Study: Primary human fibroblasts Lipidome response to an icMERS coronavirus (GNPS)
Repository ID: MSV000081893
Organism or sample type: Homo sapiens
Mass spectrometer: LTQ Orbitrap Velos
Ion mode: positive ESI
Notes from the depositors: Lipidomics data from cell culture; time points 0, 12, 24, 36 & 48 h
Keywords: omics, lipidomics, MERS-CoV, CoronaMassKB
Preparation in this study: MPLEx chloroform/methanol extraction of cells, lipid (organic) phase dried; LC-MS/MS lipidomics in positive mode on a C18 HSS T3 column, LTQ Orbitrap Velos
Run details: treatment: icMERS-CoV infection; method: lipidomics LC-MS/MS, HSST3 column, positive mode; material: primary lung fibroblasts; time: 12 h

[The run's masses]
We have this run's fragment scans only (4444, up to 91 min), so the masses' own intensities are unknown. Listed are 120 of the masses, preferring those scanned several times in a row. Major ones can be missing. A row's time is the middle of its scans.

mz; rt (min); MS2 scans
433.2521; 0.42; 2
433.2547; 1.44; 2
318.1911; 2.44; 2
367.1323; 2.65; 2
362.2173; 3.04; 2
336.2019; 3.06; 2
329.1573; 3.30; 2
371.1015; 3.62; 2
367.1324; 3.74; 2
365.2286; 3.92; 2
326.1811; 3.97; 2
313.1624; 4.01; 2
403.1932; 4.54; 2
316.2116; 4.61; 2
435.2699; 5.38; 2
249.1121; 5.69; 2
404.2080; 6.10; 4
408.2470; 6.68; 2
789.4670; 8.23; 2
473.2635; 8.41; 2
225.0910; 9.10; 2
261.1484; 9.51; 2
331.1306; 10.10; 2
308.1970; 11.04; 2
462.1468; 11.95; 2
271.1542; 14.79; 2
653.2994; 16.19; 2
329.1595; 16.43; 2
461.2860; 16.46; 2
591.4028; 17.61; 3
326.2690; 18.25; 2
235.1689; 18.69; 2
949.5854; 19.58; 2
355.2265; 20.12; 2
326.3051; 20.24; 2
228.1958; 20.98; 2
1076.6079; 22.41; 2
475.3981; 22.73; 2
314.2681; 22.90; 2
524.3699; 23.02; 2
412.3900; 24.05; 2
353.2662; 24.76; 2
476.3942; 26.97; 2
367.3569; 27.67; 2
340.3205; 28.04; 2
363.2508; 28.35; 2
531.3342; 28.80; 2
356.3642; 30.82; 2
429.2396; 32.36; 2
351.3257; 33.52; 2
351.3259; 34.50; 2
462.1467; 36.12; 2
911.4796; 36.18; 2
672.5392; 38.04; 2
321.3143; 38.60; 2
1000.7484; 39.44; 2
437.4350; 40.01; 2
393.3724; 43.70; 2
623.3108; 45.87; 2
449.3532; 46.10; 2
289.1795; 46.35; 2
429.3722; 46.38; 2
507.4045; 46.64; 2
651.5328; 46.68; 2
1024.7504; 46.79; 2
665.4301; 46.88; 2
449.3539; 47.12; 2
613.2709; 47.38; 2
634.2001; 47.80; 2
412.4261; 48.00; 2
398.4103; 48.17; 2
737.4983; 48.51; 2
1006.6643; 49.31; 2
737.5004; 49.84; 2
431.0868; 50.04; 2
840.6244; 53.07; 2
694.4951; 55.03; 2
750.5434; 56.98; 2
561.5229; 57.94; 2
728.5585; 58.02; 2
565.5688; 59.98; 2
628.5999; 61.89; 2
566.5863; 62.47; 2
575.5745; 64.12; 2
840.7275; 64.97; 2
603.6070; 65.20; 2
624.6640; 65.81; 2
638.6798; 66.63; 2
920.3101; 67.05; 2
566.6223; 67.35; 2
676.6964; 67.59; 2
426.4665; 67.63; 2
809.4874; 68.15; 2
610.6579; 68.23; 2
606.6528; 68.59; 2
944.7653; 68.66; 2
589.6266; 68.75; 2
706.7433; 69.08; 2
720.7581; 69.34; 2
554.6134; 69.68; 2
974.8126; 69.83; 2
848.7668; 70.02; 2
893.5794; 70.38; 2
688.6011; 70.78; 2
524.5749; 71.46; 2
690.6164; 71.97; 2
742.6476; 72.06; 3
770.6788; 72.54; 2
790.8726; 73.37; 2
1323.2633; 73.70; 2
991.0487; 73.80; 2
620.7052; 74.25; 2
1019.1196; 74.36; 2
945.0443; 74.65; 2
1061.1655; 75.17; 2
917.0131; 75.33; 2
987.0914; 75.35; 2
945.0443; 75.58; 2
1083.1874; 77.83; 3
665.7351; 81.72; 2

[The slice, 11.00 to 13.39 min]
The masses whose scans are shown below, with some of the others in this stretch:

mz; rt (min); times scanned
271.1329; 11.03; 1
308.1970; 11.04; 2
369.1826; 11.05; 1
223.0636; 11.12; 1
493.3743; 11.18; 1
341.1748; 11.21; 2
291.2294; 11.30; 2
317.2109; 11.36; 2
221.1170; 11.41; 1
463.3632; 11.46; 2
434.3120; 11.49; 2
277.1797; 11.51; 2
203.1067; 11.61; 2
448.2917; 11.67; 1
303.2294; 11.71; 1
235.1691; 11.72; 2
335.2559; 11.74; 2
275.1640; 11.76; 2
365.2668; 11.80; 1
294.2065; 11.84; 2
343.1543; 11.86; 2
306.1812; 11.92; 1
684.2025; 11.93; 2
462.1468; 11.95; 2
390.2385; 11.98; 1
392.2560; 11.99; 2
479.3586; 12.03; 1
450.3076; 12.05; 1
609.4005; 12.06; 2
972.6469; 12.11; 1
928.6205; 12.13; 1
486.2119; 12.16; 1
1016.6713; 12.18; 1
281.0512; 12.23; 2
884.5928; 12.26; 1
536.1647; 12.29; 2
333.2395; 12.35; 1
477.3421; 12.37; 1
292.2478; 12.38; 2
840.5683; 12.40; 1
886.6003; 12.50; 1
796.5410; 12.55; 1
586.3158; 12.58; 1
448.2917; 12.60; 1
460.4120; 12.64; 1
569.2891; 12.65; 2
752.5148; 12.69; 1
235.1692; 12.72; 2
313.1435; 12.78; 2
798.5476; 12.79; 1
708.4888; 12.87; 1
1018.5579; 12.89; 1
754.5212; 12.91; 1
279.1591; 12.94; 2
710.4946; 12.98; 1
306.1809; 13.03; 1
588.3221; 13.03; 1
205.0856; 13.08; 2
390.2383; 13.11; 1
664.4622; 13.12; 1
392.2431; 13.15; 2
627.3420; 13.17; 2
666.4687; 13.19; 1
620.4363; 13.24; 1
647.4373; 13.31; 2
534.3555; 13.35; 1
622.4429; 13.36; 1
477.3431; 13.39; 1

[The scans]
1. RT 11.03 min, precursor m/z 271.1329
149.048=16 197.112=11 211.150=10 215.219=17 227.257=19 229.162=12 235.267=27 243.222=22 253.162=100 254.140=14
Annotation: Ion formula C17H19O3+; adduct and structure open. This scan alone may not settle the call. Much of the strong signal is not assigned to this ion.

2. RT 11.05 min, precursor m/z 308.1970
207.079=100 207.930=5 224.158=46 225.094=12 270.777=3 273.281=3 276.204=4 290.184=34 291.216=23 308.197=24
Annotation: Tentative composition C16H26N3O3+. Much of the strong signal is not assigned to this ion.

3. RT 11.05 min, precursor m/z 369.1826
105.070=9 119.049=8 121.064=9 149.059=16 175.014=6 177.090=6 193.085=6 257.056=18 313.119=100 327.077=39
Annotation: Tentative composition C21H25N2O4+. This scan alone may not settle the call. Confidence 0.62.
Fragment ions: m/z 105.070 C8H9+; m/z 119.049 C8H7O+; m/z 121.064 C8H9O+; m/z 149.059 C9H9O2+; m/z 177.090 C11H13O2+; m/z 193.085 C11H13O3+; m/z 257.056 C13H9N2O4+; m/z 313.119 C17H17N2O4+ loss of C4H8

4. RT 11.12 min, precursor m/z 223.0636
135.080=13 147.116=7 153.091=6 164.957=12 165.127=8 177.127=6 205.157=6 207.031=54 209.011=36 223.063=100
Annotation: Formula: undetermined. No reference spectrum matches.

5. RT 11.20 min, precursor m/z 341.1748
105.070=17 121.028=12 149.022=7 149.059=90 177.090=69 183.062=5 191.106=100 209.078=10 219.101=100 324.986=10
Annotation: Ion formula C21H25O4+; adduct and structure open. Confidence 1.00.
Fragment ions: m/z 105.070 C8H9+; m/z 121.028 C7H5O2+; m/z 149.022 C8H5O3+; m/z 149.059 C9H9O2+; m/z 177.090 C11H13O2+; m/z 191.106 C12H15O2+; m/z 219.101 C13H15O3+

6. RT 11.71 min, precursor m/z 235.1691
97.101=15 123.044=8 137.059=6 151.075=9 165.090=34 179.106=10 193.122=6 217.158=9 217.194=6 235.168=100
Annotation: Ion formula C15H23O2+; adduct and structure open. Confidence 1.00.
Fragment ions: m/z 97.101 C7H13+; m/z 123.044 C7H7O2+; m/z 137.059 C8H9O2+ loss of C7H14; m/z 151.075 C9H11O2+ loss of C6H12; m/z 165.090 C10H13O2+ loss of C5H10; m/z 179.106 C11H15O2+ loss of C4H8; m/z 193.122 C12H17O2+ loss of C3H6; m/z 217.158 C15H21O+ loss of H2O; m/z 235.168 C15H23O2+ (precursor)

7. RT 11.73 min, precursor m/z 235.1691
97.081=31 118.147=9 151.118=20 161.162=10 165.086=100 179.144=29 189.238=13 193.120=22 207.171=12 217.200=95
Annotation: Tentative composition C15H23O2+. Much of the strong signal is not assigned to this ion.

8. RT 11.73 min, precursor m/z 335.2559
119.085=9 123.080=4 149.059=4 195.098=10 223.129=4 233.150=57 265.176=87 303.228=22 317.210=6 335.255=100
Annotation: Tentative composition C21H35O3+. This spectrum alone may not be enough to confirm it. Much of the strong signal is not assigned to this ion.

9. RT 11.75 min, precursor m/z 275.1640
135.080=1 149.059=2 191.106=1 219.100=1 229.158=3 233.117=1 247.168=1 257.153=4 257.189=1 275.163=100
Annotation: Ion formula C17H23O3+; adduct and structure open. Confidence 0.93.
Fragment ions: m/z 135.080 C9H11O+; m/z 149.059 C9H9O2+; m/z 191.106 C12H15O2+ loss of C5H8O; m/z 219.100 C13H15O3+ loss of C4H8; m/z 229.158 C16H21O+ loss of CH2O2; m/z 233.117 C14H17O3+ loss of C3H6; m/z 247.168 C16H23O2+ loss of CO; m/z 257.153 C17H21O2+ loss of H2O; m/z 275.163 C17H23O3+ (precursor)

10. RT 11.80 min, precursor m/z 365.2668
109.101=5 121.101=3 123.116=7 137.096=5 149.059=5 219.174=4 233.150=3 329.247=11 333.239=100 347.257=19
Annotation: Likely formula C22H36O4 ([M+H]+, ion C22H37O4+). Much of the strong signal is not assigned to this ion.

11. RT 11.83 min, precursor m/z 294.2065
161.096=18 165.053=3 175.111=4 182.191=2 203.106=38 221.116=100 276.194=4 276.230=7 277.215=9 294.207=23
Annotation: Likely formula C17H24O3 ([M+NH4]+, ion C17H28NO3+). Confidence 0.81.
Fragment ions: m/z 161.096 C11H13O+; m/z 221.116 C13H17O3+ loss of C4H11N; m/z 276.194 C17H26NO2+ loss of H2O; m/z 294.207 C17H28NO3+ (precursor)

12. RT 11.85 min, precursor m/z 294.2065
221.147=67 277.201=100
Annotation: Likely formula C17H27NO3 ([M+H]+, ion C17H28NO3+). Confidence 0.78.
Fragment ions: m/z 277.201 C17H27NO2+•

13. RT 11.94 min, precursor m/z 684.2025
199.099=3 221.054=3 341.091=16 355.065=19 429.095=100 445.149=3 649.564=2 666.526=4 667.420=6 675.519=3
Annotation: Likely siloxane background ion. This scan alone may not settle the call. Confidence 0.93.

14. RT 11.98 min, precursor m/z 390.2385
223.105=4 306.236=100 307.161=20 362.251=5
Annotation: Tentative composition C21H32N3O4+. This scan alone may not settle the call. Much of the strong signal is not assigned to this ion.

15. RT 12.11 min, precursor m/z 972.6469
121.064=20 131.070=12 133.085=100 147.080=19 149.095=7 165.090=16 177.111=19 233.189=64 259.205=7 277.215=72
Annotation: Likely formula C48H90O18 ([M+NH4]+, ion C48H94NO18+). Confidence 0.71.
Chance of each structure for C48H90O18 [M+NH4]+: 0.20 CC(C)(C)CC(C)(C)c1ccc(OCCOCCOCCOCCOCCOCCOCCOCCOCCOCCOCCOCCOCCOCCOCCOCCOCCO)cc1; 0.18 CCCCCCCCc1ccc(OCCOCCOCCOCCOCCOCCOCCOCCOCCOCCOCCOCCOCCOCCOCCOCCOCCO)cc1; 0.62 not listed
Fragment ions: m/z 121.064 C8H9O+; m/z 131.070 C6H11O3+; m/z 133.085 C6H13O3+; m/z 147.080 C10H11O+; m/z 149.095 C10H13O+; m/z 165.090 C10H13O2+; m/z 177.111 C8H17O4+; m/z 233.189 C16H25O+; m/z 259.205 C18H27O+; m/z 277.215 C18H29O2+

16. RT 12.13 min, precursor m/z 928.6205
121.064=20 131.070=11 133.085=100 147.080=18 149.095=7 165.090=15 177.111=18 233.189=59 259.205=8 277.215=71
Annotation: Likely formula C46H86O17 ([M+NH4]+, ion C46H90NO17+). Confidence 0.76.
Chance of each structure for C46H86O17 [M+NH4]+: 0.27 CC(C)(C)CC(C)(C)c1ccc(OCCOCCOCCOCCOCCOCCOCCOCCOCCOCCOCCOCCOCCOCCOCCOCCO)cc1; 0.13 CCCCCCCCc1ccc(OCCOCCOCCOCCOCCOCCOCCOCCOCCOCCOCCOCCOCCOCCOCCOCCO)cc1; 0.60 not listed
Fragment ions: m/z 121.064 C8H9O+; m/z 131.070 C6H11O3+; m/z 133.085 C6H13O3+; m/z 147.080 C10H11O+; m/z 149.095 C10H13O+; m/z 165.090 C10H13O2+; m/z 177.111 C8H17O4+; m/z 233.189 C16H25O+; m/z 259.205 C18H27O+; m/z 277.215 C18H29O2+

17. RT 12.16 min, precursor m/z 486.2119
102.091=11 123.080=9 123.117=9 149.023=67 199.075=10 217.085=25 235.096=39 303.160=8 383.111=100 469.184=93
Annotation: Likely formula C26H28O8 ([M+NH4]+, ion C26H32NO8+). Confidence 0.77.
Chance of each structure for C26H28O8 [M+NH4]+: 0.17 CC1(C)COC(=O)c2ccc(cc2)C(=O)OCC(C)(C)COC(=O)c2ccc(cc2)C(=O)OC1; 0.17 CC1(C)COC(=O)c2cccc(c2)C(=O)OCC(C)(C)COC(=O)c2cccc(c2)C(=O)OC1; 0.17 CC1(C)COC(=O)c2ccccc2C(=O)OCC(C)(C)COC(=O)c2ccccc2C(=O)OC1; 0.04 O=C1OCCCCCOC(=O)c2ccc(cc2)C(=O)OCCCCCOC(=O)c2ccc1cc2; 0.45 not listed
Fragment ions: m/z 123.080 C8H11O+; m/z 123.117 C9H15+; m/z 149.023 C8H5O3+; m/z 199.075 C13H11O2+; m/z 217.085 C13H13O3+; m/z 235.096 C13H15O4+; m/z 303.160 C18H23O4+; m/z 383.111 C21H19O7+; m/z 469.184 C26H29O8+ loss of NH3

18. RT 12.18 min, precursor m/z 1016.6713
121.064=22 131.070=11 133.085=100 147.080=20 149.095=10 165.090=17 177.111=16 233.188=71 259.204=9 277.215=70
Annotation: Likely formula C50H94O19 ([M+NH4]+, ion C50H98NO19+). Confidence 0.72.
Chance of each structure for C50H94O19 [M+NH4]+: 0.16 CC(C)(C)CC(C)(C)c1ccc(OCCOCCOCCOCCOCCOCCOCCOCCOCCOCCOCCOCCOCCOCCOCCOCCOCCOCCO)cc1; 0.16 CCCCCCCCc1ccc(OCCOCCOCCOCCOCCOCCOCCOCCOCCOCCOCCOCCOCCOCCOCCOCCOCCOCCO)cc1; 0.68 not listed
Fragment ions: m/z 121.064 C8H9O+; m/z 131.070 C6H11O3+; m/z 133.085 C6H13O3+; m/z 147.080 C10H11O+; m/z 149.095 C10H13O+; m/z 165.090 C10H13O2+; m/z 177.111 C8H17O4+; m/z 233.188 C16H25O+; m/z 259.204 C18H27O+; m/z 277.215 C18H29O2+

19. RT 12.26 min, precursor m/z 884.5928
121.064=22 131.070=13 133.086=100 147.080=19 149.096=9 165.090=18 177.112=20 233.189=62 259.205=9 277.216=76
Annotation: Likely formula C44H82O16 ([M+NH4]+, ion C44H86NO16+). Confidence 0.72.
Chance of each structure for C44H82O16 [M+NH4]+: 0.31 CC(C)(C)CC(C)(C)c1ccc(OCCOCCOCCOCCOCCOCCOCCOCCOCCOCCOCCOCCOCCOCCOCCO)cc1; 0.12 CCCCCCCCc1ccc(OCCOCCOCCOCCOCCOCCOCCOCCOCCOCCOCCOCCOCCOCCOCCO)cc1; 0.57 not listed
Fragment ions: m/z 121.064 C8H9O+; m/z 131.070 C6H11O3+; m/z 133.086 C6H13O3+; m/z 147.080 C10H11O+; m/z 149.096 C10H13O+; m/z 165.090 C10H13O2+; m/z 177.112 C8H17O4+; m/z 233.189 C16H25O+; m/z 259.205 C18H27O+; m/z 277.216 C18H29O2+

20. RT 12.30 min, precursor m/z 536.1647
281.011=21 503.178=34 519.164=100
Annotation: Likely siloxane background ion. This scan alone may not settle the call. Confidence 0.93.

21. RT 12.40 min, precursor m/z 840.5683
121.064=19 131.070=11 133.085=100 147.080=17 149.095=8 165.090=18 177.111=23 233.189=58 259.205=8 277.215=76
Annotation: [M+NH4]+ of C42H78O15; a weak lead is Triton X-100.14, CC(C)(C)CC(C)(C)c1ccc(OCCOCCOCCOCCOCCOCCOCCOCCOCCOCCOCCOCCOCCOCCO)cc1 or something close to it. Confidence 0.51.
Chance of each structure for C42H78O15 [M+NH4]+: 0.35 Triton X-100.14, CC(C)(C)CC(C)(C)c1ccc(OCCOCCOCCOCCOCCOCCOCCOCCOCCOCCOCCOCCOCCOCCO)cc1; 0.15 CCCCCCCCc1ccc(OCCOCCOCCOCCOCCOCCOCCOCCOCCOCCOCCOCCOCCOCCO)cc1; 0.50 not listed
Fragment ions: m/z 121.064 C8H9O+; m/z 131.070 C6H11O3+; m/z 133.085 C6H13O3+; m/z 147.080 C10H11O+; m/z 149.095 C10H13O+; m/z 165.090 C10H13O2+; m/z 177.111 C8H17O4+; m/z 233.189 C16H25O+; m/z 259.205 C18H27O+; m/z 277.215 C18H29O2+

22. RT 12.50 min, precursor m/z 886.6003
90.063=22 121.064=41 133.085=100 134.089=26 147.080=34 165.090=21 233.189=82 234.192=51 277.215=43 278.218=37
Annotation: Tentative composition C44H86NO16+. The selected precursor is its M+2 isotope peak. Confidence 0.59.

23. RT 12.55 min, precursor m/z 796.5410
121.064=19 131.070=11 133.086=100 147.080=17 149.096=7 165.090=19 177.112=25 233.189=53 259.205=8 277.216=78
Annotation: [M+NH4]+ of C40H74O14; a weak lead is Triton X-100.13, CC(C)(C)CC(C)(C)c1ccc(OCCOCCOCCOCCOCCOCCOCCOCCOCCOCCOCCOCCOCCO)cc1 or something close to it. Confidence 0.51.
Chance of each structure for C40H74O14 [M+NH4]+: 0.36 Triton X-100.13, CC(C)(C)CC(C)(C)c1ccc(OCCOCCOCCOCCOCCOCCOCCOCCOCCOCCOCCOCCOCCO)cc1; 0.13 CCCCCCCCc1ccc(OCCOCCOCCOCCOCCOCCOCCOCCOCCOCCOCCOCCOCCO)cc1; 0.51 not listed
Fragment ions: m/z 121.064 C8H9O+; m/z 131.070 C6H11O3+; m/z 133.086 C6H13O3+; m/z 147.080 C10H11O+; m/z 149.096 C10H13O+; m/z 165.090 C10H13O2+; m/z 177.112 C8H17O4+; m/z 233.189 C16H25O+; m/z 259.205 C18H27O+; m/z 277.216 C18H29O2+

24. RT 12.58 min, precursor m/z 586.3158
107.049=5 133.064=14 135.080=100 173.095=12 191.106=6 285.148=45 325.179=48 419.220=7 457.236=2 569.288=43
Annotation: [M+NH4]+ of C36H40O6; a weak lead is CC(C)(c1ccc(O)cc1)c1ccc(OCC(O)COc2ccc(C(C)(C)c3ccc(OCC4CO4)cc3)cc2)cc1 or something close to it. Confidence 0.50. Class: Benzene and substituted derivatives.
Chance of each structure for C36H40O6 [M+NH4]+: 0.22 CC(C)(c1ccc(O)cc1)c1ccc(OCC(O)COc2ccc(C(C)(C)c3ccc(OCC4CO4)cc3)cc2)cc1; 0.22 CC1(C)c2ccc(cc2)OCC(O)COc2ccc(cc2)C(C)(C)c2ccc(cc2)OCC(O)COc2ccc1cc2; 0.56 not listed
Fragment ions: m/z 107.049 C7H7O+; m/z 133.064 C9H9O+; m/z 135.080 C9H11O+; m/z 173.095 C12H13O+; m/z 191.106 C12H15O2+; m/z 285.148 C18H21O3+; m/z 325.179 C21H25O3+; m/z 419.220 C27H31O4+; m/z 569.288 C36H41O6+ loss of NH3

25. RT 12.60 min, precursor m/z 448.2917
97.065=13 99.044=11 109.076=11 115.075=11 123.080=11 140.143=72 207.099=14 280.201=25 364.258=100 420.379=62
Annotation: Fragments with one fitting formula: 140.143 C9H18N+, 109.076 C6H9N2+. Formula: undetermined. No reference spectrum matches.

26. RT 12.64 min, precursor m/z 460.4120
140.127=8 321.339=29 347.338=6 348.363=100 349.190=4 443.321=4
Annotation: Candidate ion formulas, none certain: C30H54NO2+ 0.37. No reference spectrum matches.

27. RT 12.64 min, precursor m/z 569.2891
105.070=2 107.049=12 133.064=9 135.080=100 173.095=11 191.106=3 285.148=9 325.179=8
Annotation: Comes out with scan 24, and the two masses fit one molecule, C36H40O6, as [M+NH4]+ there and [M+H]+ here. [M+H]+ of C36H40O6; a weak lead is CC(C)(c1ccc(O)cc1)c1ccc(OCC(O)COc2ccc(C(C)(C)c3ccc(OCC4CO4)cc3)cc2)cc1 or something close to it. Confidence 0.51. Class: Benzene and substituted derivatives.
Fragment ions: m/z 107.049 C7H7O+; m/z 133.064 C9H9O+; m/z 135.080 C9H11O+; m/z 173.095 C12H13O+; m/z 285.148 C18H21O3+; m/z 325.179 C21H25O3+

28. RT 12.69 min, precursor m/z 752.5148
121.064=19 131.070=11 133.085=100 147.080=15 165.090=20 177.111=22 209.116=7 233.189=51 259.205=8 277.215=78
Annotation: [M+NH4]+ of C38H70O13; a weak lead is CC(C)(C)CC(C)(C)c1ccc(OCCOCCOCCOCCOCCOCCOCCOCCOCCOCCOCCOCCO)cc1 or something close to it. Confidence 0.51.
Chance of each structure for C38H70O13 [M+NH4]+: 0.32 CC(C)(C)CC(C)(C)c1ccc(OCCOCCOCCOCCOCCOCCOCCOCCOCCOCCOCCOCCO)cc1; 0.17 CCCCCCCCc1ccc(OCCOCCOCCOCCOCCOCCOCCOCCOCCOCCOCCOCCO)cc1; 0.51 not listed
Fragment ions: m/z 121.064 C8H9O+; m/z 131.070 C6H11O3+; m/z 133.085 C6H13O3+; m/z 147.080 C10H11O+; m/z 165.090 C10H13O2+; m/z 177.111 C8H17O4+; m/z 209.116 C12H17O3+; m/z 233.189 C16H25O+; m/z 259.205 C18H27O+; m/z 277.215 C18H29O2+

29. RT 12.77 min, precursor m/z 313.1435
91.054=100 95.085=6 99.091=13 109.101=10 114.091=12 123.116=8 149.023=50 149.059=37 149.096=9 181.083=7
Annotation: [M+H]+ of C19H20O4; a weak lead is Benzyl butyl phthalate, CCCCOC(=O)c1ccccc1C(=O)OCc1ccccc1 or something close to it. Confidence 0.68. Class: Benzene and substituted derivatives.
Chance of each structure for C19H20O4 [M+H]+: 0.43 Benzyl butyl phthalate, CCCCOC(=O)c1ccccc1C(=O)OCc1ccccc1; 0.57 not listed
Fragment ions: m/z 91.054 C7H7+; m/z 95.085 C7H11+; m/z 109.101 C8H13+; m/z 123.116 C9H15+; m/z 149.023 C8H5O3+; m/z 149.059 C9H9O2+; m/z 149.096 C10H13O+

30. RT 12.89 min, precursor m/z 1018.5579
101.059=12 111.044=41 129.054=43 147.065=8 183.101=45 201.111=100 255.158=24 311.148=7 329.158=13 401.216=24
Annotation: Likely formula C50H80O20 ([M+NH4]+, ion C50H84NO20+). Confidence 0.86.
Chance of each structure for C50H80O20 [M+NH4]+: 0.20 O=C1CCCCC(=O)OCCCCOC(=O)CCCCC(=O)OCCCCOC(=O)CCCCC(=O)OCCCCOC(=O)CCCCC(=O)OCCCCOC(=O)CCCCC(=O)OCCCCO1; 0.80 not listed
Fragment ions: m/z 101.059 C5H9O2+; m/z 111.044 C6H7O2+; m/z 129.054 C6H9O3+; m/z 147.065 C6H11O4+; m/z 183.101 C10H15O3+; m/z 201.111 C10H17O4+; m/z 255.158 C14H23O4+; m/z 311.148 C16H23O6+; m/z 329.158 C16H25O7+; m/z 401.216 C20H33O8+

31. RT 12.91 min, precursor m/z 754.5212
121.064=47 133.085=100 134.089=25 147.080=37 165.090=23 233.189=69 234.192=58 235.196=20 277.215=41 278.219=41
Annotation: Tentative composition C38H74NO13+. The selected precursor is its M+2 isotope peak. Confidence 0.58.

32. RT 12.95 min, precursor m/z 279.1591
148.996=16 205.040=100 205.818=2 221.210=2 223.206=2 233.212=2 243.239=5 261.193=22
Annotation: Ion formula C16H23O4+; adduct and structure open. This scan alone may not settle the call. Much of the strong signal is not assigned to this ion.

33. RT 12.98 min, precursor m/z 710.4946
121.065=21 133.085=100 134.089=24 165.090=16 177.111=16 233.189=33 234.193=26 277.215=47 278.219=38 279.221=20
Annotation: Tentative composition C36H70NO12+. The selected precursor is its M+2 isotope peak. Confidence 0.65.

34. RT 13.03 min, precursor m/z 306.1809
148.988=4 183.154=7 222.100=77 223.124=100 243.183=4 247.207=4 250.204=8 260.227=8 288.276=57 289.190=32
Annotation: Tentative composition C16H24N3O3+. This scan alone may not settle the call.

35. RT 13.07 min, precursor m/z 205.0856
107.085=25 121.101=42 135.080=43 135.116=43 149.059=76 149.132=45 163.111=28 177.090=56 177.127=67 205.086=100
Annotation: Tentative composition C12H13O3+. Confidence 0.62.
Chance of each structure for C12H14O4 [M+H-H2O]+: 0.17 4-(4-ethoxyphenyl)-4-oxobutanoic acid, CCOc1ccc(C(=O)CCC(=O)O)cc1; 0.83 not listed
Fragment ions: m/z 107.085 C8H11+ loss of C4H2O3; m/z 121.101 C9H13+ loss of C3O3; m/z 135.080 C9H11O+ loss of C3H2O2; m/z 149.059 C9H9O2+ loss of C3H4O; m/z 177.090 C11H13O2+ loss of CO; m/z 205.086 C12H13O3+ (precursor)

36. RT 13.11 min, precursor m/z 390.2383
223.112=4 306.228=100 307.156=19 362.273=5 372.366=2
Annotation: Candidate ion formulas, none certain: C21H32N3O4+ 0.09. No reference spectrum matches.

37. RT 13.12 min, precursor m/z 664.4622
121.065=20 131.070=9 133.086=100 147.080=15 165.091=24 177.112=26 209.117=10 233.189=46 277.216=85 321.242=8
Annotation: [M+NH4]+ of C34H62O11; a weak lead is Oxtoxynol-10, CC(C)(C)CC(C)(C)c1ccc(OCCOCCOCCOCCOCCOCCOCCOCCOCCOCCO)cc1 or something close to it. Confidence 0.51.
Chance of each structure for C34H62O11 [M+NH4]+: 0.32 Oxtoxynol-10, CC(C)(C)CC(C)(C)c1ccc(OCCOCCOCCOCCOCCOCCOCCOCCOCCOCCO)cc1; 0.09 CCCCCCCCc1ccc(OCCOCCOCCOCCOCCOCCOCCOCCOCCOCCO)cc1; 0.03 CCCCCC(C)(C)c1ccc(OCCOCCOCCOCCOCCOCCOCCOCCOCCOCCO)cc1; 0.56 not listed
Fragment ions: m/z 121.065 C8H9O+; m/z 131.070 C6H11O3+; m/z 133.086 C6H13O3+; m/z 147.080 C10H11O+; m/z 165.091 C10H13O2+; m/z 177.112 C8H17O4+; m/z 209.117 C12H17O3+; m/z 233.189 C16H25O+; m/z 277.216 C18H29O2+; m/z 321.242 C20H33O3+

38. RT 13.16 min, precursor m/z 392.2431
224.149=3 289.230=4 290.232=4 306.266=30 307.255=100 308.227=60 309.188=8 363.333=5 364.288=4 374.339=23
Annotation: Tentative composition C22H34NO5+. This scan alone may not settle the call. Much of the strong signal is not assigned to this ion.

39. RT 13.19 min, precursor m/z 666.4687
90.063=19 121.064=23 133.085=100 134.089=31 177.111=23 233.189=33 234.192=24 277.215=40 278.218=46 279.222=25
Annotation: Likely formula C34H62O11 ([M+NH4]+, ion C34H66NO11+). The selected precursor is its M+2 isotope peak. Confidence 0.82.

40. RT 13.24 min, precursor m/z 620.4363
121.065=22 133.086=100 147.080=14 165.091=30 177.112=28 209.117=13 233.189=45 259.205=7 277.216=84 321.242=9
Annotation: [M+NH4]+ of C32H58O10; a weak lead is CCCCCCCCc1ccc(OCCOCCOCCOCCOCCOCCOCCOCCOCCO)cc1 or something close to it. Confidence 0.52. Class: Benzene and substituted derivatives.
Fragment ions: m/z 121.065 C8H9O+; m/z 133.086 C6H13O3+; m/z 147.080 C10H11O+; m/z 165.091 C10H13O2+; m/z 177.112 C8H17O4+; m/z 209.117 C12H17O3+; m/z 233.189 C16H25O+; m/z 259.205 C18H27O+; m/z 277.216 C18H29O2+; m/z 321.242 C20H33O3+

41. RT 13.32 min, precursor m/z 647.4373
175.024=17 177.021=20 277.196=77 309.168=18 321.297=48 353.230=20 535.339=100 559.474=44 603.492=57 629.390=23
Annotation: Ion formula C34H63O11+; adduct and structure open. This scan alone may not settle the call. Much of the strong signal is not assigned to this ion.

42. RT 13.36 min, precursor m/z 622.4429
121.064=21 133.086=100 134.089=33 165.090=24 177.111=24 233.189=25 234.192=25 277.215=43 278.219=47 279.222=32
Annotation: Likely formula C32H58O10 ([M+NH4]+, ion C32H62NO10+). The selected precursor is its M+2 isotope peak. Confidence 0.76.

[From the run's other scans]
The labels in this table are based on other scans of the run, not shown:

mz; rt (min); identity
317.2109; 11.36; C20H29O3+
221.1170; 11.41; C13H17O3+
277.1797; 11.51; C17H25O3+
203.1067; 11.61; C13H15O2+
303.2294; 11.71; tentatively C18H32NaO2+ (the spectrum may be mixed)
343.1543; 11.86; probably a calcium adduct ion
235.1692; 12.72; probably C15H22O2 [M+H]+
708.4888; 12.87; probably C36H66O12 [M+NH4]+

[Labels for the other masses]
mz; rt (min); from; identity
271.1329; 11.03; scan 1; probably C17H19O3+ (the spectrum may be mixed)
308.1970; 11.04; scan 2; tentatively C16H26N3O3+ (the spectrum may be mixed)
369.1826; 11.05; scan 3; tentatively C21H25N2O4+
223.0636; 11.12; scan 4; no label
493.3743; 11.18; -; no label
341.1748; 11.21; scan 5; C21H25O4+
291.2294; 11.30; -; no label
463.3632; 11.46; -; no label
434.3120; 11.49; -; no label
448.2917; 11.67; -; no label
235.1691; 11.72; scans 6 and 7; C15H23O2+
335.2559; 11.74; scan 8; tentatively C21H35O3+ (the spectrum may be mixed)
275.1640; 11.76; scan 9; C17H23O3+
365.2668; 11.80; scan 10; probably C22H36O4 [M+H]+ (the spectrum may be mixed)
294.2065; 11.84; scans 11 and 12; probably C17H24O3 [M+NH4]+
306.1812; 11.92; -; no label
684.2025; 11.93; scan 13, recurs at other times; probably a siloxane background ion (perhaps background, or a peak's tail)
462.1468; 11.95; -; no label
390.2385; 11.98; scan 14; tentatively C21H32N3O4+ (the spectrum may be mixed)
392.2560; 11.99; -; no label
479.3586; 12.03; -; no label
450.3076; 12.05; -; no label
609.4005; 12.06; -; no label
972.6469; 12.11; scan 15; probably C48H90O18 [M+NH4]+
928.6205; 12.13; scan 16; probably C46H86O17 [M+NH4]+
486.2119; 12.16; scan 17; probably C26H28O8 [M+NH4]+
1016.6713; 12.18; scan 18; probably C50H94O19 [M+NH4]+
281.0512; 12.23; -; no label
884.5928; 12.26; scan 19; probably C44H82O16 [M+NH4]+
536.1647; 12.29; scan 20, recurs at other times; probably a siloxane background ion (perhaps background, or a peak's tail)
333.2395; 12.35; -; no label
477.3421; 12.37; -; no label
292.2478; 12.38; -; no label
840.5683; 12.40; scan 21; tentatively Triton X-100.14 or an isomer, C42H78O15 [M+NH4]+, usually a lab contaminant
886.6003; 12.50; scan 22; perhaps an isotope peak of C44H86NO16+
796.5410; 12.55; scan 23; tentatively Triton X-100.13 or an isomer, C40H74O14 [M+NH4]+, usually a lab contaminant
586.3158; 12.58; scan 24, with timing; probably [M+NH4]+ of the molecule that gives 569.2891 (C36H40O6), usually a lab contaminant
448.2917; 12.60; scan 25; no label
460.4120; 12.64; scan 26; no label
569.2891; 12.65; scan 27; tentatively CC(C)(c1ccc(O)cc1)c1ccc(OCC(O)COc2ccc(C(C)(C)c3ccc(OCC4CO4)cc3)cc2)cc1 or an isomer, C36H40O6 [M+H]+, usually a lab contaminant
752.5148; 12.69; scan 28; tentatively CC(C)(C)CC(C)(C)c1ccc(OCCOCCOCCOCCOCCOCCOCCOCCOCCOCCOCCOCCO)cc1 or an isomer, C38H70O13 [M+NH4]+, usually a lab contaminant
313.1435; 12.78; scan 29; tentatively Benzyl butyl phthalate or an isomer, C19H20O4 [M+H]+, usually a lab contaminant
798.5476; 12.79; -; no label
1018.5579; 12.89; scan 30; probably C50H80O20 [M+NH4]+
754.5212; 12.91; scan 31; perhaps an isotope peak of C38H74NO13+
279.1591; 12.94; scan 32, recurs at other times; probably C16H23O4+ (the spectrum may be mixed) (perhaps background, or a peak's tail)
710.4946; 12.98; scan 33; perhaps an isotope peak of C36H70NO12+
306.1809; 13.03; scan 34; tentatively C16H24N3O3+
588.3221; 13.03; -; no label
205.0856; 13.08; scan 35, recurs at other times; tentatively C12H13O3+ (perhaps background, or a peak's tail)
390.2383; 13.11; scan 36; no label
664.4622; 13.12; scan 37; tentatively Oxtoxynol-10 or an isomer, C34H62O11 [M+NH4]+, usually a lab contaminant
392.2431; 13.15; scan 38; tentatively C22H34NO5+ (the spectrum may be mixed)
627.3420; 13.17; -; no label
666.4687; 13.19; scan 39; perhaps an isotope peak of C34H66NO11+
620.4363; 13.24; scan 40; tentatively CCCCCCCCc1ccc(OCCOCCOCCOCCOCCOCCOCCOCCOCCO)cc1 or an isomer, C32H58O10 [M+NH4]+, usually a lab contaminant
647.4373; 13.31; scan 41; probably C34H63O11+ (the spectrum may be mixed), in a PEG-type series, so probably a contaminant
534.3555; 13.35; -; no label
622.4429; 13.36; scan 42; perhaps an isotope peak of C32H62NO10+
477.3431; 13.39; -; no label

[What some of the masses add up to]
- At 12.65 min, 2 masses probably come from one molecule, tentatively CC(C)(c1ccc(O)cc1)c1ccc(OCC(O)COc2ccc(C(C)(C)c3ccc(OCC4CO4)cc3)cc2)cc1 or an isomer (C36H40O6), usually a lab contaminant: 569.2891 [M+H]+ and 586.3158 [M+NH4]+.